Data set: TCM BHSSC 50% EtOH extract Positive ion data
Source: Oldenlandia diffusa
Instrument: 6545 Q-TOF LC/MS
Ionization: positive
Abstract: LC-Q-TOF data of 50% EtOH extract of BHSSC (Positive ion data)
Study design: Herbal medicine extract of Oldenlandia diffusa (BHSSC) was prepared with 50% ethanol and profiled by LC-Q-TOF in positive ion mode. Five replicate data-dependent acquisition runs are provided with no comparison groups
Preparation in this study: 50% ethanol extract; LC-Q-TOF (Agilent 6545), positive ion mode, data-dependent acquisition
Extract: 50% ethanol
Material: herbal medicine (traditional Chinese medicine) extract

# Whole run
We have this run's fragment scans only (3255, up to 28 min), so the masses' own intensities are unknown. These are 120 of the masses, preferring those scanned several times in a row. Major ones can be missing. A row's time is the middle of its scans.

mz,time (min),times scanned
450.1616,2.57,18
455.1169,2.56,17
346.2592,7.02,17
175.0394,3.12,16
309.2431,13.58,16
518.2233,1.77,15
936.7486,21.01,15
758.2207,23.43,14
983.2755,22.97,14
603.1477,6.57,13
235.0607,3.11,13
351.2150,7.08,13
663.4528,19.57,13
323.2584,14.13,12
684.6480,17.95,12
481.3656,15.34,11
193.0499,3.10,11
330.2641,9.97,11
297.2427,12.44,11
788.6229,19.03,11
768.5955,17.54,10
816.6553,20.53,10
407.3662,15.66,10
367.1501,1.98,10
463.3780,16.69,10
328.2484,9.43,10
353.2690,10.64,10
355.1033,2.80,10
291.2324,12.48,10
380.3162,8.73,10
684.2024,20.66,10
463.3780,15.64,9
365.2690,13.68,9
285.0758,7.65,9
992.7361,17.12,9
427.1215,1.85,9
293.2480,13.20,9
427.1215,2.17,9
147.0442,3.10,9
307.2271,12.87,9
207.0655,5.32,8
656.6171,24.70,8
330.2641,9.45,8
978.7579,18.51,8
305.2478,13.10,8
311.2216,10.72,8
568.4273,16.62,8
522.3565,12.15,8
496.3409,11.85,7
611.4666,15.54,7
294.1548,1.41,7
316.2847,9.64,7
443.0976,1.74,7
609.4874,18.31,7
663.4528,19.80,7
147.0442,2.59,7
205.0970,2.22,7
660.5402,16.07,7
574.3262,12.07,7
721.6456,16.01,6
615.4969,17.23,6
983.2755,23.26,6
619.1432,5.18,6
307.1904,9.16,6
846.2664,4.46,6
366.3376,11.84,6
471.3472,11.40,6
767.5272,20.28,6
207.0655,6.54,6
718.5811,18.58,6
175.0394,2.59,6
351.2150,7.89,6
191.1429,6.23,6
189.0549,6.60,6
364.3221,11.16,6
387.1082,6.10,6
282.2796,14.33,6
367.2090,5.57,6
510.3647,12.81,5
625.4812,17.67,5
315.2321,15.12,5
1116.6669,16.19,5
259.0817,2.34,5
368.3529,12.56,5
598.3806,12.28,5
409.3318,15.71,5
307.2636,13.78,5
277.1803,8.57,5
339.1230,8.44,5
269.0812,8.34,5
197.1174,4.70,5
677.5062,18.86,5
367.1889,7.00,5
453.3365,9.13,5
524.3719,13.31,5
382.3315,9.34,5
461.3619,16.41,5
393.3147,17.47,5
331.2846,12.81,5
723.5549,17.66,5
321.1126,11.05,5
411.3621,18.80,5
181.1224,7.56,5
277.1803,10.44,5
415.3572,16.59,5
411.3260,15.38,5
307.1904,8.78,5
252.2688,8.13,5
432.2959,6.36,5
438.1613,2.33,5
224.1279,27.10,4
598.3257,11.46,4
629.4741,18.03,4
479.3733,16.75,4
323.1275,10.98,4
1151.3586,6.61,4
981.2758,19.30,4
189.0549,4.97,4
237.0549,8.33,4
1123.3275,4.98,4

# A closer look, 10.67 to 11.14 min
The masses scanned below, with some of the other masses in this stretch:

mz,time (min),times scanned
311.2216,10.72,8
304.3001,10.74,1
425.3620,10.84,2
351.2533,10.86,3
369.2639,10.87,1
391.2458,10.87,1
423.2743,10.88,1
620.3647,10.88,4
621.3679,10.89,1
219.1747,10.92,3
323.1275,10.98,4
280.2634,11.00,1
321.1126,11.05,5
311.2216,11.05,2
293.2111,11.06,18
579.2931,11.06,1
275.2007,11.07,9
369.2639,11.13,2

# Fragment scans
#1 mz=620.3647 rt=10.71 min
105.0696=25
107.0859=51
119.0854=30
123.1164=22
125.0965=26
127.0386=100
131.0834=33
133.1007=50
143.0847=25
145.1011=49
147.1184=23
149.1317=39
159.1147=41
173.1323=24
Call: Tentatively CCC=CCC=CCC=CCCCCCCCC(=O)OCC1OC(CO)(OC2OC(CO)C(O)C(O)C2O)C(O)C1O or a related isomer (C30H50O12, [M+NH4]+).
Fragment ions:
105.0696: C8H9+
107.0859: C8H11+
119.0854: C9H11+
123.1164: C9H15+
125.0965: C8H13O+
127.0386: C6H7O3+
143.0847: C11H11+
145.1011: C11H13+
149.1317: C11H17+
173.1323: C13H17+

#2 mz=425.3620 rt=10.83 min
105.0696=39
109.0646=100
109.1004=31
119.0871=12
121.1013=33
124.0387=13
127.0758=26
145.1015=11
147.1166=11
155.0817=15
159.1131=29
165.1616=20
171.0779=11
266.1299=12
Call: Candidate ion formulas, none certain: C26H49O4+, score 0.56. The first would be C26H48O4 as [M+H]+. If C26H49O4+: assigned ions: 147.1166 C11H15+, 145.1015 C11H13+, 127.0758 C7H11O2+, 109.1004 C8H13+, 109.0646 C7H9O+, 105.0696 C8H9+.

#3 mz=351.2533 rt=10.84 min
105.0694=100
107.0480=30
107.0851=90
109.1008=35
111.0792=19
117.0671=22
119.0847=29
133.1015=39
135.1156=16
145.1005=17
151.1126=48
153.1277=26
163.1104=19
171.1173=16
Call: C21H35O4+; most likely C21H34O4 as [M+H]+. No structure assigned.
Fragment ions:
105.0694: C8H9+
107.0480: C7H7O+
107.0851: C8H11+
109.1008: C8H13+
111.0792: C7H11O+
119.0847: C9H11+
135.1156: C10H15+
145.1005: C11H13+
153.1277: C10H17O+
163.1104: C11H15O+

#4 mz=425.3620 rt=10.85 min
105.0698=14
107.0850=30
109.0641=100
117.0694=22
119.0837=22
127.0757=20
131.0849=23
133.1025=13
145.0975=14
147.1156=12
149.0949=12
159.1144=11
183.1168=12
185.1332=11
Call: Tentative composition C26H49O4+.
Fragment ions:
105.0698: C8H9+
107.0850: C8H11+
109.0641: C7H9O+
117.0694: C9H9+
127.0757: C7H11O2+
131.0849: C10H11+
147.1156: C11H15+
149.0949: C10H13O+
183.1168: C14H15+

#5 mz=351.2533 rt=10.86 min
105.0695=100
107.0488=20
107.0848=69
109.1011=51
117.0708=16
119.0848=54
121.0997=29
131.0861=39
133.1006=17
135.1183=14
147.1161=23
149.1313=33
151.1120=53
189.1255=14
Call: C21H35O4+; most likely C21H34O4 as [M+H]+. No structure assigned.
Fragment ions:
105.0695: C8H9+
107.0488: C7H7O+
107.0848: C8H11+
109.1011: C8H13+
119.0848: C9H11+
147.1161: C11H15+
149.1313: C11H17+
151.1120: C10H15O+

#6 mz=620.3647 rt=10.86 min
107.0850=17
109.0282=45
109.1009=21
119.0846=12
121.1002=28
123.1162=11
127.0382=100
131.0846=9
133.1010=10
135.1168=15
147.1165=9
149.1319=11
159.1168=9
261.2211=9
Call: Tentatively CCC=CCC=CCC=CCCCCCCCC(=O)OCC1OC(CO)(OC2OC(CO)C(O)C(O)C2O)C(O)C1O or a related isomer (C30H50O12, [M+NH4]+).
Fragment ions:
107.0850: C8H11+
109.0282: C6H5O2+
109.1009: C8H13+
119.0846: C9H11+
123.1162: C9H15+
127.0382: C6H7O3+
131.0846: C10H11+
135.1168: C10H15+
147.1165: C11H15+
149.1319: C11H17+
159.1168: C12H15+
261.2211: C18H29O+

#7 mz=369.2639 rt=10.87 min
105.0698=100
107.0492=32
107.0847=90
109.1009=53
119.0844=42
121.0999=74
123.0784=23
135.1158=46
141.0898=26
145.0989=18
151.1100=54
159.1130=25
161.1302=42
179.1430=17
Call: Ion formula C21H37O5+; adduct and structure open.
Fragment ions:
105.0698: C8H9+
107.0492: C7H7O+
107.0847: C8H11+
109.1009: C8H13+
119.0844: C9H11+
135.1158: C10H15+
141.0898: C8H13O2+
179.1430: C12H19O+

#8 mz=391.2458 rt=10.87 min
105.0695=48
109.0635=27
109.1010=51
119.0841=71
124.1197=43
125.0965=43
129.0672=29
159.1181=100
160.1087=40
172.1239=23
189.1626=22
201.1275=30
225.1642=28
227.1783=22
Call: Tentative composition C21H36NaO5+.
Fragment ions:
105.0695: C8H9+
109.0635: C7H9O+
109.1010: C8H13+
125.0965: C8H13O+
172.1239: C13H16+•
189.1626: C14H21+
201.1275: C14H17O+

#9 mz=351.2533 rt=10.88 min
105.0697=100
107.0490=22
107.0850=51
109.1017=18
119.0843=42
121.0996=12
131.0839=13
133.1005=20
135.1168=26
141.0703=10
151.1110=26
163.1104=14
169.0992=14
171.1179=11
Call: C21H35O4+; most likely C21H34O4 as [M+H]+. No structure assigned.
Fragment ions:
105.0697: C8H9+
107.0490: C7H7O+
107.0850: C8H11+
109.1017: C8H13+
119.0843: C9H11+
135.1168: C10H15+
141.0703: C11H9+
151.1110: C10H15O+
163.1104: C11H15O+

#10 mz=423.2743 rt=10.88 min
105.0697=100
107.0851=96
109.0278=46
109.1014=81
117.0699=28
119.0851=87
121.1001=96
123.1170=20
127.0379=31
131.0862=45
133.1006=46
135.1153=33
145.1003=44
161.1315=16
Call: C24H39O6+; most likely C24H38O6 as [M+H]+. No structure assigned.
Fragment ions:
105.0697: C8H9+
107.0851: C8H11+
109.0278: C6H5O2+
109.1014: C8H13+
117.0699: C9H9+
119.0851: C9H11+
123.1170: C9H15+
127.0379: C6H7O3+
145.1003: C11H13+
161.1315: C12H17+

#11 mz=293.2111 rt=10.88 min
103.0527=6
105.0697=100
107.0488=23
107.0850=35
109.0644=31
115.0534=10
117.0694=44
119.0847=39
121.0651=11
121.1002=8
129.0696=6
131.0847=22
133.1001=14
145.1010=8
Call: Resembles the [M+H]+ spectrum of 19 norandrosterone (CC12CCC3C4CCC(O)CC4CCC3C1CCC2=O, m/z 277.2162); the precursor differs by +O. Ion C18H29O3+, neutral C18H28O3. The formula is firmer than the structure.
Fragment ions:
105.0697: C8H9+
107.0488: C7H7O+
107.0850: C8H11+
109.0644: C7H9O+
115.0534: C9H7+
117.0694: C9H9+
119.0847: C9H11+
121.0651: C8H9O+
129.0696: C10H9+
131.0847: C10H11+
145.1010: C11H13+

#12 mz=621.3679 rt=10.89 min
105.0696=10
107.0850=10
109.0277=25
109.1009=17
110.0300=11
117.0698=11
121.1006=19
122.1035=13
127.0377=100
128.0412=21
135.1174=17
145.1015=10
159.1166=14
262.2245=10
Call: C30H54NO12+; most likely C30H50O12 as [M+NH4]+. No structure assigned. What was isolated is the M+1 isotope of that ion.

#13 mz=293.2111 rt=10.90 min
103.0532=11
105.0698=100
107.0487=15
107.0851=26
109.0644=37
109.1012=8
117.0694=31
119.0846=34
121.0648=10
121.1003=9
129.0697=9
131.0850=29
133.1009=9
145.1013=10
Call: Ion formula C18H29O3+; adduct and structure open.
Fragment ions:
103.0532: C8H7+
105.0698: C8H9+
107.0487: C7H7O+
107.0851: C8H11+
109.0644: C7H9O+
109.1012: C8H13+
117.0694: C9H9+
119.0846: C9H11+
121.0648: C8H9O+
129.0697: C10H9+
131.0850: C10H11+
145.1013: C11H13+

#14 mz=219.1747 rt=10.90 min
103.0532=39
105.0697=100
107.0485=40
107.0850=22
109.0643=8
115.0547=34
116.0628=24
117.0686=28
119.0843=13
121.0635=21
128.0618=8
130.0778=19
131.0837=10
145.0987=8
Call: Ion formula C15H23O+; adduct and structure open.
Fragment ions:
103.0532: C8H7+
105.0697: C8H9+
107.0485: C7H7O+
107.0850: C8H11+
109.0643: C7H9O+
115.0547: C9H7+
117.0686: C9H9+
119.0843: C9H11+
121.0635: C8H9O+ (C7H14 lost)
130.0778: C10H10+•

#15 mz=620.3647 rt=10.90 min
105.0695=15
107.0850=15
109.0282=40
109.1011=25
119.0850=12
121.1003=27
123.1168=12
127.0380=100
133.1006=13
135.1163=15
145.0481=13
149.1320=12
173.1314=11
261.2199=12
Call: Tentatively CCC=CCC=CCC=CCCCCCCCC(=O)OCC1OC(CO)(OC2OC(CO)C(O)C(O)C2O)C(O)C1O or a related isomer (C30H50O12, [M+NH4]+).
Fragment ions:
105.0695: C8H9+
107.0850: C8H11+
109.0282: C6H5O2+
109.1011: C8H13+
119.0850: C9H11+
123.1168: C9H15+
127.0380: C6H7O3+
135.1163: C10H15+
145.0481: C6H9O4+
149.1320: C11H17+
173.1314: C13H17+
261.2199: C18H29O+

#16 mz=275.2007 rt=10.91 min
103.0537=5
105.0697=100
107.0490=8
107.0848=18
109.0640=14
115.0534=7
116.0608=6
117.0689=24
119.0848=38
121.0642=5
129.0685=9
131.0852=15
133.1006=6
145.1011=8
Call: Ion formula C18H27O2+; adduct and structure open.
Fragment ions:
103.0537: C8H7+
105.0697: C8H9+
107.0490: C7H7O+
107.0848: C8H11+
109.0640: C7H9O+
115.0534: C9H7+
117.0689: C9H9+
119.0848: C9H11+
121.0642: C8H9O+
129.0685: C10H9+
131.0852: C10H11+
145.1011: C11H13+

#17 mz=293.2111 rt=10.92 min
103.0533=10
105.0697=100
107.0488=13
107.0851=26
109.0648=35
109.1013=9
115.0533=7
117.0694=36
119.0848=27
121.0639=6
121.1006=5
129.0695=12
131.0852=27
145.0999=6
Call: C18H29O3+; most likely C18H28O3 as [M+H]+. No structure assigned.
Fragment ions:
103.0533: C8H7+
105.0697: C8H9+
107.0488: C7H7O+
107.0851: C8H11+
109.0648: C7H9O+
109.1013: C8H13+
115.0533: C9H7+
117.0694: C9H9+
119.0848: C9H11+
121.0639: C8H9O+
129.0695: C10H9+
131.0852: C10H11+
145.0999: C11H13+

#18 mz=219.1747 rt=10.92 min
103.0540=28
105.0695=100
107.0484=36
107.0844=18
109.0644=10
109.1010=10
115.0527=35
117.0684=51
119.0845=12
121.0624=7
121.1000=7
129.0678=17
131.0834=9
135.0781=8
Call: C15H23O+; most likely C15H22O as [M+H]+. No structure assigned.
Fragment ions:
103.0540: C8H7+
105.0695: C8H9+
107.0484: C7H7O+
107.0844: C8H11+
109.0644: C7H9O+
109.1010: C8H13+
119.0845: C9H11+

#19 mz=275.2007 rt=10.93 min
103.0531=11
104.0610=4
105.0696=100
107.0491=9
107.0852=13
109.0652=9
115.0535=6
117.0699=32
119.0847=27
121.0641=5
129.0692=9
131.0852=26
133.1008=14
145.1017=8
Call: Ion formula C18H27O2+; adduct and structure open.
Fragment ions:
103.0531: C8H7+
105.0696: C8H9+
107.0491: C7H7O+
107.0852: C8H11+
109.0652: C7H9O+
115.0535: C9H7+
117.0699: C9H9+
119.0847: C9H11+
121.0641: C8H9O+
129.0692: C10H9+
131.0852: C10H11+

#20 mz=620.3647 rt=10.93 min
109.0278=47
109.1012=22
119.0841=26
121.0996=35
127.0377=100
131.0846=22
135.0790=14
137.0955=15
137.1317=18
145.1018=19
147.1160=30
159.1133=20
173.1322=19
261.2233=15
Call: Tentatively CCC=CCC=CCC=CCCCCCCCC(=O)OCC1OC(CO)(OC2OC(CO)C(O)C(O)C2O)C(O)C1O or a related isomer (C30H50O12, [M+NH4]+).
Fragment ions:
109.0278: C6H5O2+
109.1012: C8H13+
127.0377: C6H7O3+
131.0846: C10H11+
135.0790: C9H11O+
137.0955: C9H13O+
137.1317: C10H17+
147.1160: C11H15+
173.1322: C13H17+

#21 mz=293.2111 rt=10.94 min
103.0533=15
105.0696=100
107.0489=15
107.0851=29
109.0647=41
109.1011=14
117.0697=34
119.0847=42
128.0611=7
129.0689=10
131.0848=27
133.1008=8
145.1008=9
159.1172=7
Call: C18H29O3+; most likely C18H28O3 as [M+H]+. No structure assigned.
Fragment ions:
103.0533: C8H7+
105.0696: C8H9+
107.0489: C7H7O+
107.0851: C8H11+
109.0647: C7H9O+
109.1011: C8H13+
117.0697: C9H9+
119.0847: C9H11+
129.0689: C10H9+
131.0848: C10H11+
145.1008: C11H13+
159.1172: C12H15+

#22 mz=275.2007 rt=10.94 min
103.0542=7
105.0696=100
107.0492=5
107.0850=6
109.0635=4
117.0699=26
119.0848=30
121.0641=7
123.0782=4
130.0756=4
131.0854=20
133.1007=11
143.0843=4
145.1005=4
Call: Ion formula C18H27O2+; adduct and structure open.
Fragment ions:
103.0542: C8H7+
105.0696: C8H9+
107.0492: C7H7O+
107.0850: C8H11+
117.0699: C9H9+
119.0848: C9H11+
121.0641: C8H9O+
131.0854: C10H11+
143.0843: C11H11+

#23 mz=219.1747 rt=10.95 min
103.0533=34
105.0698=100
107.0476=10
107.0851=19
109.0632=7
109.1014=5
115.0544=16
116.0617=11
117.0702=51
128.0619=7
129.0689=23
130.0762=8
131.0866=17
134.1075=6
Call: C15H23O+; most likely C15H22O as [M+H]+. No structure assigned.
Fragment ions:
103.0533: C8H7+
105.0698: C8H9+
107.0851: C8H11+
109.1014: C8H13+
115.0544: C9H7+
116.0617: C9H8+•
117.0702: C9H9+

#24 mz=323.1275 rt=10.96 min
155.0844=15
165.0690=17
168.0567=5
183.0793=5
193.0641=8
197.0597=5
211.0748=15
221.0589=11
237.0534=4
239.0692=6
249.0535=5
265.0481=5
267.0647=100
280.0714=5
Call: C20H19O4+; most likely C20H18O4 as [M+H]+. No structure assigned.
Fragment ions:
155.0844: C12H11+
165.0690: C13H9+
183.0793: C13H11O+
193.0641: C14H9O+
197.0597: C13H9O2+
211.0748: C14H11O2+
221.0589: C15H9O2+
239.0692: C15H11O3+ (C5H8O lost)
249.0535: C16H9O3+ (C4H10O lost)
265.0481: C16H9O4+ (C4H10 lost)
267.0647: C16H11O4+ (C4H8 lost)

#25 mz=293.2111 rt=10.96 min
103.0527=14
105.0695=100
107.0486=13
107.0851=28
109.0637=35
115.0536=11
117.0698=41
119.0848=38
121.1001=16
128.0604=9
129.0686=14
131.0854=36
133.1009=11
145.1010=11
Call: C18H29O3+; most likely C18H28O3 as [M+H]+. No structure assigned.
Fragment ions:
105.0695: C8H9+
107.0486: C7H7O+
107.0851: C8H11+
109.0637: C7H9O+
115.0536: C9H7+
117.0698: C9H9+
119.0848: C9H11+
129.0686: C10H9+
131.0854: C10H11+
145.1010: C11H13+

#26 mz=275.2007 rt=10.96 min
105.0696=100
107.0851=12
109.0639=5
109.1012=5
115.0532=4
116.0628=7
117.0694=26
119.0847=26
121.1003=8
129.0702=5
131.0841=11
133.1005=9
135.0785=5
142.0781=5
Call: Ion formula C18H27O2+; adduct and structure open.
Fragment ions:
105.0696: C8H9+
107.0851: C8H11+
109.0639: C7H9O+
109.1012: C8H13+
115.0532: C9H7+
117.0694: C9H9+
119.0847: C9H11+
129.0702: C10H9+
131.0841: C10H11+

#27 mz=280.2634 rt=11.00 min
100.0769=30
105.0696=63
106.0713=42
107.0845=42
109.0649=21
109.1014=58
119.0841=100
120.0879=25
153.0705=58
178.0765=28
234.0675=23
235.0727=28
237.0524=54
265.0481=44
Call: Tentative composition C18H34NO+. Much of the strong signal is not assigned to this ion.

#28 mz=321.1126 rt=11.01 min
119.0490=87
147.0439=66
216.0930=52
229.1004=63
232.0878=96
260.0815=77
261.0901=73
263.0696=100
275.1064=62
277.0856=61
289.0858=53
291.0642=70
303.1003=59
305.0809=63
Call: Ion formula C20H17O4+; adduct and structure open.
Fragment ions:
119.0490: C8H7O+
147.0439: C9H7O2+
216.0930: C17H12+•
229.1004: C18H13+ (C2H4O4 lost)
232.0878: C17H12O+•
260.0815: C18H12O2+•
261.0901: C18H13O2+ (C2H4O2 lost)
263.0696: C17H11O3+ (C3H6O lost)
275.1064: C19H15O2+ (CH2O2 lost)
277.0856: C18H13O3+ (C2H4O lost)
289.0858: C19H13O3+ (CH4O lost)
291.0642: C18H11O4+ (C2H6 lost)
303.1003: C20H15O3+ (H2O lost)
305.0809: C19H13O4+ (CH4 lost)

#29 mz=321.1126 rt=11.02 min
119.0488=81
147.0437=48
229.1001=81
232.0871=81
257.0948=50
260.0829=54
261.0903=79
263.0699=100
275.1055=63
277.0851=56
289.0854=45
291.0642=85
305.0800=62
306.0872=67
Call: Ion formula C20H17O4+; adduct and structure open.
Fragment ions:
119.0488: C8H7O+
147.0437: C9H7O2+
229.1001: C18H13+ (C2H4O4 lost)
232.0871: C17H12O+•
257.0948: C19H13O+ (CH2O2 + H2O lost)
260.0829: C18H12O2+•
261.0903: C18H13O2+ (C2H4O2 lost)
263.0699: C17H11O3+ (C3H6O lost)
275.1055: C19H15O2+ (CH2O2 lost)
277.0851: C18H13O3+ (C2H4O lost)
289.0854: C19H13O3+ (CH4O lost)
291.0642: C18H11O4+ (C2H6 lost)
305.0800: C19H13O4+ (CH4 lost)
306.0872: C19H14O4+•

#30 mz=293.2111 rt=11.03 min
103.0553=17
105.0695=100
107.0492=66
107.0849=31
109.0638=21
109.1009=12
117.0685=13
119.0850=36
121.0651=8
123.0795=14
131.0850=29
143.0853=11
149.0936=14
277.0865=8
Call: C18H29O3+; most likely C18H28O3 as [M+H]+. No structure assigned.
Fragment ions:
105.0695: C8H9+
107.0492: C7H7O+
107.0849: C8H11+
109.0638: C7H9O+
109.1009: C8H13+
117.0685: C9H9+
119.0850: C9H11+
121.0651: C8H9O+
123.0795: C8H11O+
131.0850: C10H11+
143.0853: C11H11+

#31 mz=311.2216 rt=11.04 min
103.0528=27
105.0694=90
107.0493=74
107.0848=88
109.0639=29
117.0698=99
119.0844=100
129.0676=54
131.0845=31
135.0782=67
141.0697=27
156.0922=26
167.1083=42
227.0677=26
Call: Ion formula C18H31O4+; adduct and structure open.
Fragment ions:
105.0694: C8H9+
107.0493: C7H7O+
107.0848: C8H11+
109.0639: C7H9O+
117.0698: C9H9+
119.0844: C9H11+
131.0845: C10H11+
141.0697: C11H9+
156.0922: C12H12+•

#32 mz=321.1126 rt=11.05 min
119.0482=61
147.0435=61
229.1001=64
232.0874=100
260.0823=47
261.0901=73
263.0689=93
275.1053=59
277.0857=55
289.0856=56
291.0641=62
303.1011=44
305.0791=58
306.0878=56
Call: Ion formula C20H17O4+; adduct and structure open.
Fragment ions:
119.0482: C8H7O+
147.0435: C9H7O2+
229.1001: C18H13+ (C2H4O4 lost)
232.0874: C17H12O+•
260.0823: C18H12O2+•
261.0901: C18H13O2+ (C2H4O2 lost)
263.0689: C17H11O3+ (C3H6O lost)
275.1053: C19H15O2+ (CH2O2 lost)
277.0857: C18H13O3+ (C2H4O lost)
289.0856: C19H13O3+ (CH4O lost)
291.0641: C18H11O4+ (C2H6 lost)
303.1011: C20H15O3+ (H2O lost)
305.0791: C19H13O4+ (CH4 lost)
306.0878: C19H14O4+•

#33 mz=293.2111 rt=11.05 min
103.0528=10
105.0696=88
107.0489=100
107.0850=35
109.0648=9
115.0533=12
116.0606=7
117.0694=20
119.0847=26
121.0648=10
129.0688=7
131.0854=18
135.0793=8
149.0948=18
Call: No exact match. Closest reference: 19 norandrosterone, CC12CCC3C4CCC(O)CC4CCC3C1CCC2=O ([M+H]+ 277.2162), shifted by +15.9949 (+O). Likely C18H28O3, observed as [M+H]+. The formula is firmer than the structure.
Fragment ions:
105.0696: C8H9+
107.0489: C7H7O+
107.0850: C8H11+
109.0648: C7H9O+
115.0533: C9H7+
117.0694: C9H9+
119.0847: C9H11+
121.0648: C8H9O+
129.0688: C10H9+
131.0854: C10H11+
135.0793: C9H11O+

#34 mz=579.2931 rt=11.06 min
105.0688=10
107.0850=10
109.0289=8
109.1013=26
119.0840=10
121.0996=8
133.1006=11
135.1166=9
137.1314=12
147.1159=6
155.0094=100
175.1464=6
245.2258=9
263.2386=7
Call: Likely the lipid LPI 18:2 (C27H49O12P, [M+H-H2O]+).
Fragment ions:
105.0688: C8H9+
107.0850: C8H11+
109.0289: C6H5O2+
109.1013: C8H13+
135.1166: C10H15+
137.1314: C10H17+
147.1159: C11H15+
155.0094: C3H8O5P+
245.2258: C18H29+

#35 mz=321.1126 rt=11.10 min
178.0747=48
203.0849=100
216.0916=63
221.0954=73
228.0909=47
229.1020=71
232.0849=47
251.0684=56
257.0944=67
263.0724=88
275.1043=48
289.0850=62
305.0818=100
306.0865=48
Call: C20H17O4+; most likely C20H16O4 as [M+H]+. No structure assigned.
Fragment ions:
203.0849: C16H11+
216.0916: C17H12+•
221.0954: C16H13O+
251.0684: C16H11O3+ (C4H6O lost)
257.0944: C19H13O+ (CH2O2 + H2O lost)
275.1043: C19H15O2+ (CH2O2 lost)
289.0850: C19H13O3+ (CH4O lost)

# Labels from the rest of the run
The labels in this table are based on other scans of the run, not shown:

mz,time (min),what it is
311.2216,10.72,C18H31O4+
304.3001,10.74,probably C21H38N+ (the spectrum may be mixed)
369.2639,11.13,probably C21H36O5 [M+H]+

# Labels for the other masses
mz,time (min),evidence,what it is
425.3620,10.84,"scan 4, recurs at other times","tentatively C26H49O4+ (perhaps background, or a peak's tail)"
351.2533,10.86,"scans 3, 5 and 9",probably C21H34O4 [M+H]+
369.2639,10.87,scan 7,C21H37O5+
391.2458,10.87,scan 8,tentatively C21H36NaO5+
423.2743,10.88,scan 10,probably C24H38O6 [M+H]+
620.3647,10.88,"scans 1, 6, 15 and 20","tentatively CCC=CCC=CCC=CCCCCCCCC(=O)OCC1OC(CO)(OC2OC(CO)C(O)C(O)C2O)C(O)C1O or an isomer, C30H50O12 [M+NH4]+"
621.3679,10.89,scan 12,perhaps an isotope peak of C30H54NO12+
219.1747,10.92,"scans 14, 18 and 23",probably C15H22O [M+H]+
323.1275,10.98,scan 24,probably C20H18O4 [M+H]+
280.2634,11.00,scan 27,tentatively C18H34NO+ (the spectrum may be mixed)
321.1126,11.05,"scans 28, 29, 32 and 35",probably C20H16O4 [M+H]+
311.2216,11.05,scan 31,C18H31O4+
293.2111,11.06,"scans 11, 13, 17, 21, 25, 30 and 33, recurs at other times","probably C18H28O3 [M+H]+ (perhaps background, or a peak's tail)"
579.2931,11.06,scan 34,"likely LPI 18:2, C27H49O12P [M+H-H2O]+"
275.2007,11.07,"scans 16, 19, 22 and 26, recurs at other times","C18H27O2+ (perhaps background, or a peak's tail)"